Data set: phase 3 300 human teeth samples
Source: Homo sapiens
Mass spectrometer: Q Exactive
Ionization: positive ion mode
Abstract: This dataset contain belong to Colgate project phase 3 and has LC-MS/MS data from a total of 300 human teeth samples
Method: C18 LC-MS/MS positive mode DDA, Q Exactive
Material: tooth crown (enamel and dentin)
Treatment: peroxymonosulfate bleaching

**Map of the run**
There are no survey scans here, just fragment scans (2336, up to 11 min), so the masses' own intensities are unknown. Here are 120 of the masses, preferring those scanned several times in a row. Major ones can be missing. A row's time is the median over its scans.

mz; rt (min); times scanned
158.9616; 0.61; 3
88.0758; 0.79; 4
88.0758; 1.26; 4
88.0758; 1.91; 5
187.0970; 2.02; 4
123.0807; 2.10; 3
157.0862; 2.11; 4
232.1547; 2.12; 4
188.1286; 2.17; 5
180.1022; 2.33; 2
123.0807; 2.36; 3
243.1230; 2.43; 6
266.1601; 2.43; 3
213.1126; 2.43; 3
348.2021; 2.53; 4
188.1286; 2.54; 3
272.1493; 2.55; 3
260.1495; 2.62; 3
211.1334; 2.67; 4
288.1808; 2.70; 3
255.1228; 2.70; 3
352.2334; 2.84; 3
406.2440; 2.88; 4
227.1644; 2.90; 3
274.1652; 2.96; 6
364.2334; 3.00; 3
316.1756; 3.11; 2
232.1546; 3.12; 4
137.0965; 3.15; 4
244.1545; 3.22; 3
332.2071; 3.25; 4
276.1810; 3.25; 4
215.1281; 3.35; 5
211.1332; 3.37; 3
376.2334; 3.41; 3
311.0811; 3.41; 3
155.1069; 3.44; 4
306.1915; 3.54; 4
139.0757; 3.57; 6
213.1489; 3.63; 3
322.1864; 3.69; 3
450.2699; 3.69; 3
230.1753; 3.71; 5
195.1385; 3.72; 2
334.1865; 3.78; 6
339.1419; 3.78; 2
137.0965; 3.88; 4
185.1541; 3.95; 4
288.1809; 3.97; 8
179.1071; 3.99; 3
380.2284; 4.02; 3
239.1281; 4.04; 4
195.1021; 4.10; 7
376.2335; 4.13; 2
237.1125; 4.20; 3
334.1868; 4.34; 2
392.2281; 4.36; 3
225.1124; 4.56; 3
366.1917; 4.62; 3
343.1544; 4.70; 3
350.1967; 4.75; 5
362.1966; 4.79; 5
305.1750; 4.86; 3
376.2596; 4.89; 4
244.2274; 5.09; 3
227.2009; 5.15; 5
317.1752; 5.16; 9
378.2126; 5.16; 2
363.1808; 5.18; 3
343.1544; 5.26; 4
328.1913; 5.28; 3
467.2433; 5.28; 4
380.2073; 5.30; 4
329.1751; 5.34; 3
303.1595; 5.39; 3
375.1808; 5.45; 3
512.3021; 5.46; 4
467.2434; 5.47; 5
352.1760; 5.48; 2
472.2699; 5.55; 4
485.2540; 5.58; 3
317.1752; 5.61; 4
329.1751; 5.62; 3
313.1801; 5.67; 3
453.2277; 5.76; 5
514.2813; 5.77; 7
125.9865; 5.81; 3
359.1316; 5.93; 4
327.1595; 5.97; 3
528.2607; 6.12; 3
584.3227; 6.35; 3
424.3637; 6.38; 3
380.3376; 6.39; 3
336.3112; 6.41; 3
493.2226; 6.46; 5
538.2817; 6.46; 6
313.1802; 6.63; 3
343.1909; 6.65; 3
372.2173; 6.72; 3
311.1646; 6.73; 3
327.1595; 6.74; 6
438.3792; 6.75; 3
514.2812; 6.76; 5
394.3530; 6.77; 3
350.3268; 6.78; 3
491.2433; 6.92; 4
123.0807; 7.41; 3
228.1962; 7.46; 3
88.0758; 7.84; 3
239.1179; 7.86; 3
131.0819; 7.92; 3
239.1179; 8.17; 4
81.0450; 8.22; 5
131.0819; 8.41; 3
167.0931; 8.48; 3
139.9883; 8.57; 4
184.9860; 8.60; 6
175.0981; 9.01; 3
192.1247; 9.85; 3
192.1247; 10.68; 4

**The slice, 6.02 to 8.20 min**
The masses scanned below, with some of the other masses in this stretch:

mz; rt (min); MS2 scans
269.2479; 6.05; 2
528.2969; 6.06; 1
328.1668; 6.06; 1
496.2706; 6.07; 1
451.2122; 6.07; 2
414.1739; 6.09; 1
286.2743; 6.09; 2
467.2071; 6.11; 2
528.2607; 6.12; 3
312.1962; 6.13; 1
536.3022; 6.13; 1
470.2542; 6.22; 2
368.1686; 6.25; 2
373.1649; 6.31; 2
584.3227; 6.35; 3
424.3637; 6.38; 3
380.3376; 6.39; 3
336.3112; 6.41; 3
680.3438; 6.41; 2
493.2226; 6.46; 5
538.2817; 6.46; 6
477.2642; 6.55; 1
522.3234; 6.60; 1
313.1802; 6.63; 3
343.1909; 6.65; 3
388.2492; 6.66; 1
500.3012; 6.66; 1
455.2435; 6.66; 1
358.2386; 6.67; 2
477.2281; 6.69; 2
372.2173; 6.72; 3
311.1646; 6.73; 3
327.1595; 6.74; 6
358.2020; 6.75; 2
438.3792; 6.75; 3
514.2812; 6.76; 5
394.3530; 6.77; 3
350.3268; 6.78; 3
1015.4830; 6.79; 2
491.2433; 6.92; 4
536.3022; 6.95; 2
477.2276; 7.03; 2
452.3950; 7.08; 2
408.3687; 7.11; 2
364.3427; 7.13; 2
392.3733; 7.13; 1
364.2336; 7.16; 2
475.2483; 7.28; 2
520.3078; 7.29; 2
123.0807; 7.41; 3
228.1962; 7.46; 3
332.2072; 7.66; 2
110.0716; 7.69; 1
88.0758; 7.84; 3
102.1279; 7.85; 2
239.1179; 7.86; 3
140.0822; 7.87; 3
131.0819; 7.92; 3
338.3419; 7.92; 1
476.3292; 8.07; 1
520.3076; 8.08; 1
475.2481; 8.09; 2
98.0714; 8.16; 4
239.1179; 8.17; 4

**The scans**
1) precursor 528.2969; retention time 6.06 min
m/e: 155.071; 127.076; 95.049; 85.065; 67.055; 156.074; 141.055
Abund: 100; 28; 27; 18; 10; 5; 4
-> Candidate ion formulas, none certain: C30H42NO7+ 0.80. If C30H42NO7+: assigned ions: 155.071 C8H11O3+, 141.055 C7H9O3+, 127.076 C7H11O2+, 95.049 C6H7O+, 85.065 C5H9O+, 67.055 C5H7+.

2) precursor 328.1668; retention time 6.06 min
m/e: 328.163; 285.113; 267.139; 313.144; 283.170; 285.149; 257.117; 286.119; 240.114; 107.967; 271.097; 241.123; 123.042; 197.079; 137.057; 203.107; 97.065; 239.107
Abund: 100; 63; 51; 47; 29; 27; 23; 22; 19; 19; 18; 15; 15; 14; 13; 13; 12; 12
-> Candidate ion formulas, none certain: C18H22N3O3+ 0.59. If right, neutral C18H21N3O3, [M+H]+. If C18H22N3O3+: fragment formulas: 257.117 C16H17O3+, 241.123 C16H17O2+, 240.114 C14H14N3O+, 239.107 C16H15O2+, 203.107 C13H15O2+, 97.065 C6H9O+.

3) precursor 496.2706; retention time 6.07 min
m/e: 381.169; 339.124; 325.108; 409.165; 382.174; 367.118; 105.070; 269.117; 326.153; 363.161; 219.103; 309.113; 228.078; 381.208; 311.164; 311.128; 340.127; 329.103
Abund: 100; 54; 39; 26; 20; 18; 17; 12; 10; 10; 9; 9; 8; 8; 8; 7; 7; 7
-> Tentative composition C29H38NO6+. Estimated probability 0.63.
Possible structures for C29H34O6 [M+NH4]+ (probability):
- 10% 1-O-methylisobractatin, COc1cc2c(c3c1C(=O)C1=CC4CC5C(C)(C)OC(CC=C(C)C)(C4=O)C15O3)C(C)(C)C(C)O2
- 90% other
Peak assignments:
- m/z 105.070 C8H9+
- m/z 219.103 C13H15O3+
- m/z 269.117 C17H17O3+
- m/z 309.113 C19H17O4+
- m/z 311.128 C19H19O4+
- m/z 325.108 C19H17O5+
- m/z 329.103 C18H17O6+
- m/z 339.124 C20H19O5+
- m/z 363.161 C23H23O4+
- m/z 367.118 C21H19O6+
- m/z 381.208 C24H29O4+
- m/z 409.165 C24H25O6+ loss of C5H13N

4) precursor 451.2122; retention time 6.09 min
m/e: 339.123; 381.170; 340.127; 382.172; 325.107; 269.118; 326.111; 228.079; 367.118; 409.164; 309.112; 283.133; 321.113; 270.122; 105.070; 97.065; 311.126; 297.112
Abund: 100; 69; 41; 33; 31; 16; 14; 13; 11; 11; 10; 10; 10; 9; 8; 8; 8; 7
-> Tentative composition C27H31O6+. Estimated probability 0.52.
Peak assignments:
- m/z 97.065 C6H9O+
- m/z 105.070 C8H9+
- m/z 228.079 C14H12O3+•
- m/z 269.118 C17H17O3+
- m/z 283.133 C18H19O3+
- m/z 297.112 C18H17O4+
- m/z 309.112 C19H17O4+
- m/z 321.113 C20H17O4+
- m/z 325.107 C19H17O5+
- m/z 339.123 C20H19O5+
- m/z 367.118 C21H19O6+ loss of C6H12
- m/z 381.170 C23H25O5+ loss of C4H6O

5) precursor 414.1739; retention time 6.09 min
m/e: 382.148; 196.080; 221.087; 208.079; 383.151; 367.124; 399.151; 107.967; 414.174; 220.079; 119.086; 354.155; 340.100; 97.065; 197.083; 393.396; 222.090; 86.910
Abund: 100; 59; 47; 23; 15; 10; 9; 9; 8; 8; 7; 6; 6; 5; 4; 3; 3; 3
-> Tentative composition C23H28NO4S+. Estimated probability 0.55.
Peak assignments:
- m/z 97.065 C6H9O+
- m/z 119.086 C9H11+
- m/z 196.080 C10H14NOS+
- m/z 208.079 C11H14NOS+
- m/z 220.079 C12H14NOS+
- m/z 221.087 C12H15NOS+•
- m/z 340.100 C19H18NO3S+ loss of C4H10O
- m/z 367.124 C21H21NO3S+•
- m/z 382.148 C22H24NO3S+ loss of CH4O
- m/z 414.174 precursor

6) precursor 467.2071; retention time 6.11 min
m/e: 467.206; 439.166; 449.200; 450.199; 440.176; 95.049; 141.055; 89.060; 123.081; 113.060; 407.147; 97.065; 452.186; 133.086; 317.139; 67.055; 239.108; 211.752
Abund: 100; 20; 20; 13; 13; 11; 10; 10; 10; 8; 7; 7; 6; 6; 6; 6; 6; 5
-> Tentative composition C27H31O7+. Estimated probability 0.53.
Peak assignments:
- m/z 67.055 C5H7+
- m/z 95.049 C6H7O+
- m/z 97.065 C6H9O+
- m/z 113.060 C6H9O2+
- m/z 141.055 C7H9O3+
- m/z 239.108 C16H15O2+
- m/z 317.139 C18H21O5+
- m/z 467.206 precursor

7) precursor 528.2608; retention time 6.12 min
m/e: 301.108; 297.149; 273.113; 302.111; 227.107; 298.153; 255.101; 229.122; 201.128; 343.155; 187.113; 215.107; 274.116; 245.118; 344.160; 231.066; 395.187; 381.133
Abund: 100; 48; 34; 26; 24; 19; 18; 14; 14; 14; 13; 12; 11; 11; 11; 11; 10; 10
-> Tentative composition C29H38NO8+. A better scan would help confirm this. Estimated probability 0.70.
Peak assignments:
- m/z 187.113 C13H15O+
- m/z 201.128 C14H17O+
- m/z 215.107 C14H15O2+
- m/z 227.107 C15H15O2+
- m/z 231.066 C13H11O4+
- m/z 245.118 C15H17O3+
- m/z 273.113 C16H17O4+
- m/z 297.149 C19H21O3+
- m/z 301.108 C17H17O5+
- m/z 343.155 C20H23O5+
- m/z 381.133 C22H21O6+
- m/z 395.187 C24H27O5+

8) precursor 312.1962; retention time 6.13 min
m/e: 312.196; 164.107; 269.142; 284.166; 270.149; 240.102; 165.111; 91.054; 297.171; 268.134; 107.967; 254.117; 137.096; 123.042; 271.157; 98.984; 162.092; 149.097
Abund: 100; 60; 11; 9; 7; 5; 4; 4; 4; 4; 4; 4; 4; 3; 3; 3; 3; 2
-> Tentatively CC1=CC(=O)C(C(C)C)=CC1=Nc1cc(C(C)C)c(O)cc1C or a related isomer (C20H25NO2, [M+H]+). Estimated probability 0.51.
Possible structures for C20H25NO2 [M+H]+ (probability):
- 42% CC1=CC(=O)C(C(C)C)=CC1=Nc1cc(C(C)C)c(O)cc1C
- 5% CC1=C(C)C(=Nc2c(C)c(C)c(O)c(C)c2C)C(C)=C(C)C1=O
- 53% other
Peak assignments:
- m/z 91.054 C7H7+
- m/z 137.096 C9H13O+
- m/z 149.097 C10H13O+
- m/z 162.092 C10H12NO+
- m/z 164.107 C10H14NO+
- m/z 240.102 C15H14NO2+ loss of C5H12
- m/z 268.134 C17H18NO2+ loss of C3H8
- m/z 269.142 C17H19NO2+•
- m/z 270.149 C17H20NO2+ loss of C3H6
- m/z 284.166 C18H22NO2+ loss of C2H4
- m/z 312.196 precursor

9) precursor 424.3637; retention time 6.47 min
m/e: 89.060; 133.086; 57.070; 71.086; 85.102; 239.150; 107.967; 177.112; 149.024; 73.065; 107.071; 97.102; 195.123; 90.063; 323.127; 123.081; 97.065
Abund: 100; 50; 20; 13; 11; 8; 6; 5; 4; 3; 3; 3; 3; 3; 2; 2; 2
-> Tentatively Laureth-5, CCCCCCCCCCCCOCCOCCOCCOCCOCCO or a related isomer (C22H46O6, [M+NH4]+). Estimated probability 0.67. Class: Organooxygen compounds.
Peak assignments:
- m/z 57.070 C4H9+
- m/z 71.086 C5H11+
- m/z 85.102 C6H13+
- m/z 239.150 C10H23O6+

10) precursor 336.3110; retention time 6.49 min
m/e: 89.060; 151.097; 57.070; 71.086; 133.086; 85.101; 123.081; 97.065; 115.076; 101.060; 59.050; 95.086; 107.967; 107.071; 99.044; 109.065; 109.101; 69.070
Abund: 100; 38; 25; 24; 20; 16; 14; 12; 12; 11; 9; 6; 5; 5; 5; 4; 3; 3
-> [M+NH4]+ of C18H38O4; probably Triethylene Glycol Monododecyl Ether, CCCCCCCCCCCCOCCOCCOCCO or a near isomer. Estimated probability 0.75. Class: Organooxygen compounds.
Peak assignments:
- m/z 57.070 C4H9+
- m/z 59.050 C3H7O+
- m/z 71.086 C5H11+
- m/z 85.101 C6H13+
- m/z 95.086 C7H11+
- m/z 97.065 C6H9O+
- m/z 99.044 C5H7O2+
- m/z 101.060 C5H9O2+
- m/z 107.071 C4H11O3+
- m/z 115.076 C6H11O2+
- m/z 151.097 C6H15O4+

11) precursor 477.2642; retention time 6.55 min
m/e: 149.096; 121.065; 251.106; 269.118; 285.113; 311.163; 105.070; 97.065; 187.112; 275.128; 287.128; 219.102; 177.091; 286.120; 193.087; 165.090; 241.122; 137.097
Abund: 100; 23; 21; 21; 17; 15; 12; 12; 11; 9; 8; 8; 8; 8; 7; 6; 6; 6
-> Low-mass fragments fit 149.096 C10H13O+, 137.097 C9H13O+, 121.065 C8H9O+, 105.070 C8H9+, 97.065 C6H9O+.

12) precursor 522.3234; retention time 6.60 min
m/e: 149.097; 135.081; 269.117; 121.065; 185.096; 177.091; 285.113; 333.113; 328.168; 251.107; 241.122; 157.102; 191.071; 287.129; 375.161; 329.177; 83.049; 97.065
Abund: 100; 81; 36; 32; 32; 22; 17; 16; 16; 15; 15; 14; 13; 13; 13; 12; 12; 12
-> Tentative composition C32H44NO5+. Estimated probability 0.75.
Peak assignments:
- m/z 83.049 C5H7O+
- m/z 97.065 C6H9O+
- m/z 121.065 C8H9O+
- m/z 135.081 C9H11O+
- m/z 149.097 C10H13O+
- m/z 157.102 C12H13+
- m/z 177.091 C11H13O2+
- m/z 185.096 C13H13O+
- m/z 191.071 C11H11O3+
- m/z 241.122 C16H17O2+
- m/z 251.107 C17H15O2+
- m/z 285.113 C17H17O4+
- m/z 287.129 C17H19O4+
- m/z 328.168 C20H24O4+•
- m/z 329.177 C23H23NO+•

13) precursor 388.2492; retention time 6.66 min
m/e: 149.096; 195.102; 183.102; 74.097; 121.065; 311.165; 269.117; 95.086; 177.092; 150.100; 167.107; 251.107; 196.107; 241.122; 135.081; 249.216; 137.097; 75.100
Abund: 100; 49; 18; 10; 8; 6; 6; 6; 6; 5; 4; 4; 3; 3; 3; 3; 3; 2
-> Candidate ion formulas, none certain: C23H34NO4+ 0.56. If C23H34NO4+: assigned ions: 311.165 C20H23O3+, 195.102 C11H15O3+, 183.102 C10H15O3+, 177.092 C11H13O2+, 167.107 C10H15O2+, 149.096 C10H13O+, 121.065 C8H9O+, 95.086 C7H11+, 74.097 C4H12N+.

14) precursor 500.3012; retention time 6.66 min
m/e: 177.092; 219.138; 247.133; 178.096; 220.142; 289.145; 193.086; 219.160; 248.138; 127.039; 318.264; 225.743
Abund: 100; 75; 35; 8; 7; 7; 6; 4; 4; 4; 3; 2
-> Tentative composition C29H42NO6+. Estimated probability 0.62.
Peak assignments:
- m/z 177.092 C11H13O2+
- m/z 193.086 C11H13O3+
- m/z 219.138 C14H19O2+
- m/z 219.160 C11H23O4+
- m/z 247.133 C15H19O3+
- m/z 289.145 C17H21O4+

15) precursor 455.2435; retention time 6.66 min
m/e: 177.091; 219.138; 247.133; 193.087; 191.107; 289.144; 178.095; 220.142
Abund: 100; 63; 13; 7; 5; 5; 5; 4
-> Tentative composition C27H35O6+. Estimated probability 0.62.
Peak assignments:
- m/z 177.091 C11H13O2+
- m/z 191.107 C12H15O2+
- m/z 193.087 C11H13O3+
- m/z 219.138 C14H19O2+
- m/z 247.133 C15H19O3+
- m/z 289.144 C17H21O4+

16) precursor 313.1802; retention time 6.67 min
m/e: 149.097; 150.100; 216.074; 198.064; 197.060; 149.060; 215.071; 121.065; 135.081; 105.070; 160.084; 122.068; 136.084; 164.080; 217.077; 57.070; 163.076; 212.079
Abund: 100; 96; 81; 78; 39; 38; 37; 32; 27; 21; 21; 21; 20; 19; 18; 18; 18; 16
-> Tentative composition C20H25O3+. Much of the strong signal is not assigned to this ion.

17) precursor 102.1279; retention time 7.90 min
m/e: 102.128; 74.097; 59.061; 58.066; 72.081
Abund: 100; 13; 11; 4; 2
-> Likely Triethylamine, CCN(CC)CC (C6H15N, [M+H]+). Estimated probability 0.72. Class: Organonitrogen compounds.
Possible structures for C6H15N [M+H]+ (probability):
- 72% Triethylamine, CCN(CC)CC
- 28% other
Peak assignments:
- m/z 58.066 C3H8N+ loss of C3H8
- m/z 72.081 C4H10N+ loss of C2H6
- m/z 74.097 C4H12N+ loss of C2H4
- m/z 102.128 precursor

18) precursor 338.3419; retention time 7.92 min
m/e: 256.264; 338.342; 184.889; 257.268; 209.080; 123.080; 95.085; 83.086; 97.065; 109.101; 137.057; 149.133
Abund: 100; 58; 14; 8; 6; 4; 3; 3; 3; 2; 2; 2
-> Tentatively N-cyclohexylhexadecanamide, CCCCCCCCCCCCCCCC(=O)NC1CCCCC1 or a related isomer (C22H43NO, [M+H]+). Estimated probability 0.60.
Peak assignments:
- m/z 256.264 C16H34NO+ loss of C6H10
- m/z 338.342 precursor

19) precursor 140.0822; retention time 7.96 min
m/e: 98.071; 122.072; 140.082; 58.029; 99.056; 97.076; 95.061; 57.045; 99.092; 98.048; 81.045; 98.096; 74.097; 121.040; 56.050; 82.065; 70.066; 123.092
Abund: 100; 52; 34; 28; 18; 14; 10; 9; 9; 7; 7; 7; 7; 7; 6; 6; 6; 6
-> Likely formula C6H9N3O ([M+H]+, ion C6H10N3O+). Estimated probability 0.84.
Peak assignments:
- m/z 56.050 C3H6N+ loss of C3H4N2O
- m/z 57.045 C2H5N2+ loss of C4H5NO
- m/z 58.029 C2H4NO+ loss of C4H6N2
- m/z 70.066 C4H8N+ loss of C2H2N2O
- m/z 81.045 C4H5N2+ loss of C2H5NO
- m/z 82.065 C5H8N+ loss of CH2N2O
- m/z 95.061 C5H7N2+ loss of CH3NO
- m/z 97.076 C5H9N2+ loss of HNCO
- m/z 98.071 C4H8N3+ loss of C2H2O
- m/z 99.056 C4H7N2O+ loss of C2H3N
- m/z 122.072 C6H8N3+ loss of H2O
- m/z 140.082 precursor

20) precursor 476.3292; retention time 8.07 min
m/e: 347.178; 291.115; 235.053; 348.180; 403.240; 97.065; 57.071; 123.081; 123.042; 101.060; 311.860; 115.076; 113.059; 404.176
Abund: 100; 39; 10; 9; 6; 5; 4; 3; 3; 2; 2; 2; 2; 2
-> Tentatively bis(2,4-ditert-butylphenyl) hydrogen phosphite, CC(C)(C)c1ccc(OP(O)Oc2ccc(C(C)(C)C)cc2C(C)(C)C)c(C(C)(C)C)c1 (C28H43O3P, [M+NH4]+). Estimated probability 0.56. Class: Benzene and substituted derivatives.
Possible structures for C28H43O3P [M+NH4]+ (probability):
- 56% bis(2,4-ditert-butylphenyl) hydrogen phosphite, CC(C)(C)c1ccc(OP(O)Oc2ccc(C(C)(C)C)cc2C(C)(C)C)c(C(C)(C)C)c1
- 44% other
Peak assignments:
- m/z 235.053 C12H12O3P+
- m/z 291.115 C16H20O3P+
- m/z 347.178 C20H28O3P+
- m/z 403.240 C24H36O3P+ loss of C4H11N

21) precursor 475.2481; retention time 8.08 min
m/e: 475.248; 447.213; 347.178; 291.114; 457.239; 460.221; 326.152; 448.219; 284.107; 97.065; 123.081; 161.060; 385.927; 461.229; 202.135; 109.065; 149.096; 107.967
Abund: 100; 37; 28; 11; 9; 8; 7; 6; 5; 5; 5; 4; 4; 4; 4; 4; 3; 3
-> Losses from the precursor: H2O to 457.239. Low-mass fragments fit 149.096 C10H13O+, 109.065 C7H9O+, 97.065 C6H9O+.

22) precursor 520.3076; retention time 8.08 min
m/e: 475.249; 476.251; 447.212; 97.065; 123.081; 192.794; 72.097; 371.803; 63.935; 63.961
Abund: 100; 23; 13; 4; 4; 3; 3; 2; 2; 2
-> Candidate ion formulas, none certain: C32H42NO5+ 0.17.

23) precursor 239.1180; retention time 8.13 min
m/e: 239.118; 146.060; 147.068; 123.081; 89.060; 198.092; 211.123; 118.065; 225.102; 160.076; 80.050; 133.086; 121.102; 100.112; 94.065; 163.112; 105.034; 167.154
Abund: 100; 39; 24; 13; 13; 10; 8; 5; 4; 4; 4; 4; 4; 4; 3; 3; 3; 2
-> Likely formula C15H14N2O ([M+H]+, ion C15H15N2O+). A better scan would help confirm this. Estimated probability 0.86.
Possible structures for C15H14N2O [M+H]+ (probability):
- 9% 1-methyl-3-(pyridin-4-ylmethyl)-3H-indol-2-one, CN1C(=O)C(Cc2ccncc2)c2ccccc21
- 3% 1-methyl-3-(pyridin-3-ylmethyl)-3H-indol-2-one, CN1C(=O)C(Cc2cccnc2)c2ccccc21
- 88% other
Peak assignments:
- m/z 80.050 C5H6N+
- m/z 94.065 C6H8N+
- m/z 105.034 C7H5O+
- m/z 118.065 C8H8N+
- m/z 146.060 C9H8NO+ loss of C6H7N
- m/z 147.068 C9H9NO+•
- m/z 160.076 C10H10NO+ loss of C5H5N
- m/z 198.092 C13H12NO+ loss of C2H3N
- m/z 211.123 C14H15N2+ loss of CO
- m/z 225.102 C14H13N2O+ loss of CH2
- m/z 239.118 precursor

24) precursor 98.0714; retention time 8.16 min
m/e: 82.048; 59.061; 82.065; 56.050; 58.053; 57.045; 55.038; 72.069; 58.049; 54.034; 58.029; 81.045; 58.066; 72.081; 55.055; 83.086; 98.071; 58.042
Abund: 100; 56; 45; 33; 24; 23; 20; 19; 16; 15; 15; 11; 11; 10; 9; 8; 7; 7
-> Ion formula C4H8N3+; adduct and structure open. Much of the strong signal is not assigned to this ion.

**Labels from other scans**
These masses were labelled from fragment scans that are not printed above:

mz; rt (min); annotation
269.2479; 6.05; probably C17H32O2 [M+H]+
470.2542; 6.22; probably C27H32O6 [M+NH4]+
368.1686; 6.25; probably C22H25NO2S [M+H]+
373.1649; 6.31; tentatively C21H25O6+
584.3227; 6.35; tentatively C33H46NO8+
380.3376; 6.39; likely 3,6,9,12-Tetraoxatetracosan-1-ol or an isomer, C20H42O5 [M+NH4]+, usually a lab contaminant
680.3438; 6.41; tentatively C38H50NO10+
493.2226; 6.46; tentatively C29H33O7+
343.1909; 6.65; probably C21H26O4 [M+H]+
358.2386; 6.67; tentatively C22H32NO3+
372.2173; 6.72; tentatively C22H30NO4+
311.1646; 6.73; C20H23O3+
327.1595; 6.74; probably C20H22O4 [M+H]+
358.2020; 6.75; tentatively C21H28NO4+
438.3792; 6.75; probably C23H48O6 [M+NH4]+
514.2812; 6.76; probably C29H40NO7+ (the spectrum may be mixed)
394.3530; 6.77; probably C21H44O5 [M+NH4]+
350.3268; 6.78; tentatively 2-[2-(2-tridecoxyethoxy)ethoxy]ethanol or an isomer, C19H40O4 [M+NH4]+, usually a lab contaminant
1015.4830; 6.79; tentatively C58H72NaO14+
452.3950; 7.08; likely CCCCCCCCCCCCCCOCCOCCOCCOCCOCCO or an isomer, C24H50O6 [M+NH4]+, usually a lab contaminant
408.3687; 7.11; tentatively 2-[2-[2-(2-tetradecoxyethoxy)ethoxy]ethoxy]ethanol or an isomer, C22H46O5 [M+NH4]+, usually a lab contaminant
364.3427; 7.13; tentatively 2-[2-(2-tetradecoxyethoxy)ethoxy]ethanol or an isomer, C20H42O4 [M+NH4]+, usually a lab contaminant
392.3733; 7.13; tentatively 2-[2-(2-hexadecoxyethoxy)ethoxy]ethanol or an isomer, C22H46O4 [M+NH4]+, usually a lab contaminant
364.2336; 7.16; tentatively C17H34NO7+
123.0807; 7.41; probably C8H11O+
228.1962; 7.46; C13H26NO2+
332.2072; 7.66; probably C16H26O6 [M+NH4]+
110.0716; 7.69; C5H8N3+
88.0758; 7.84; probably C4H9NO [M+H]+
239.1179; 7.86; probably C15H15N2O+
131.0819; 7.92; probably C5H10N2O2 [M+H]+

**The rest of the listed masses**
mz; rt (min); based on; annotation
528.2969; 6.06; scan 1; no label
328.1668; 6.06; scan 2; no label
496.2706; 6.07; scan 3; tentatively C29H38NO6+
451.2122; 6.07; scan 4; tentatively C27H31O6+
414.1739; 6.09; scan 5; tentatively C23H28NO4S+
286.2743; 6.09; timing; probably [M+NH4]+ of the molecule that gives 269.2479 (C17H32O2)
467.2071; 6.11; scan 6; tentatively C27H31O7+
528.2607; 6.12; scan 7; tentatively C29H38NO8+
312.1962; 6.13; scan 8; tentatively CC1=CC(=O)C(C(C)C)=CC1=Nc1cc(C(C)C)c(O)cc1C or an isomer, C20H25NO2 [M+H]+
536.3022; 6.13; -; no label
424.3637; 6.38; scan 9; tentatively Laureth-5 or an isomer, C22H46O6 [M+NH4]+, usually a lab contaminant
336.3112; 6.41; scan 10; likely Triethylene Glycol Monododecyl Ether or an isomer, C18H38O4 [M+NH4]+, usually a lab contaminant
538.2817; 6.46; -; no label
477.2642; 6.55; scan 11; no label
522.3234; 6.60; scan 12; tentatively C32H44NO5+
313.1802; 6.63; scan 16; tentatively C20H25O3+ (the spectrum may be mixed)
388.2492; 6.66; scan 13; no label
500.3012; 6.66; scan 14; tentatively C29H42NO6+
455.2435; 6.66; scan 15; tentatively C27H35O6+
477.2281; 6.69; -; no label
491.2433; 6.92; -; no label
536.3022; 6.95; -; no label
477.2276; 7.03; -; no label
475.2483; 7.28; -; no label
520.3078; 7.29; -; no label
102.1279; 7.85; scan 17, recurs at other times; likely Triethylamine, C6H15N [M+H]+, usually a lab contaminant (perhaps background, or a peak's tail)
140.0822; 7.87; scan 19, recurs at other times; probably C6H9N3O [M+H]+ (perhaps background, or a peak's tail)
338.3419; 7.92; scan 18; tentatively N-cyclohexylhexadecanamide or an isomer, C22H43NO [M+H]+, usually a lab contaminant
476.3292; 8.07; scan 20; tentatively bis(2,4-ditert-butylphenyl) hydrogen phosphite, C28H43O3P [M+NH4]+, usually a lab contaminant
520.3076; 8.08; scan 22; no label
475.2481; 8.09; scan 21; no label
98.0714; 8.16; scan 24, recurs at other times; probably C4H8N3+ (the spectrum may be mixed) (perhaps background, or a peak's tail)
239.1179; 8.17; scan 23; probably C15H14N2O [M+H]+

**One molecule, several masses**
- At 6.05 min, 2 masses probably come from one molecule, C17H32O2: 269.2479 [M+H]+ and 286.2743 [M+NH4]+.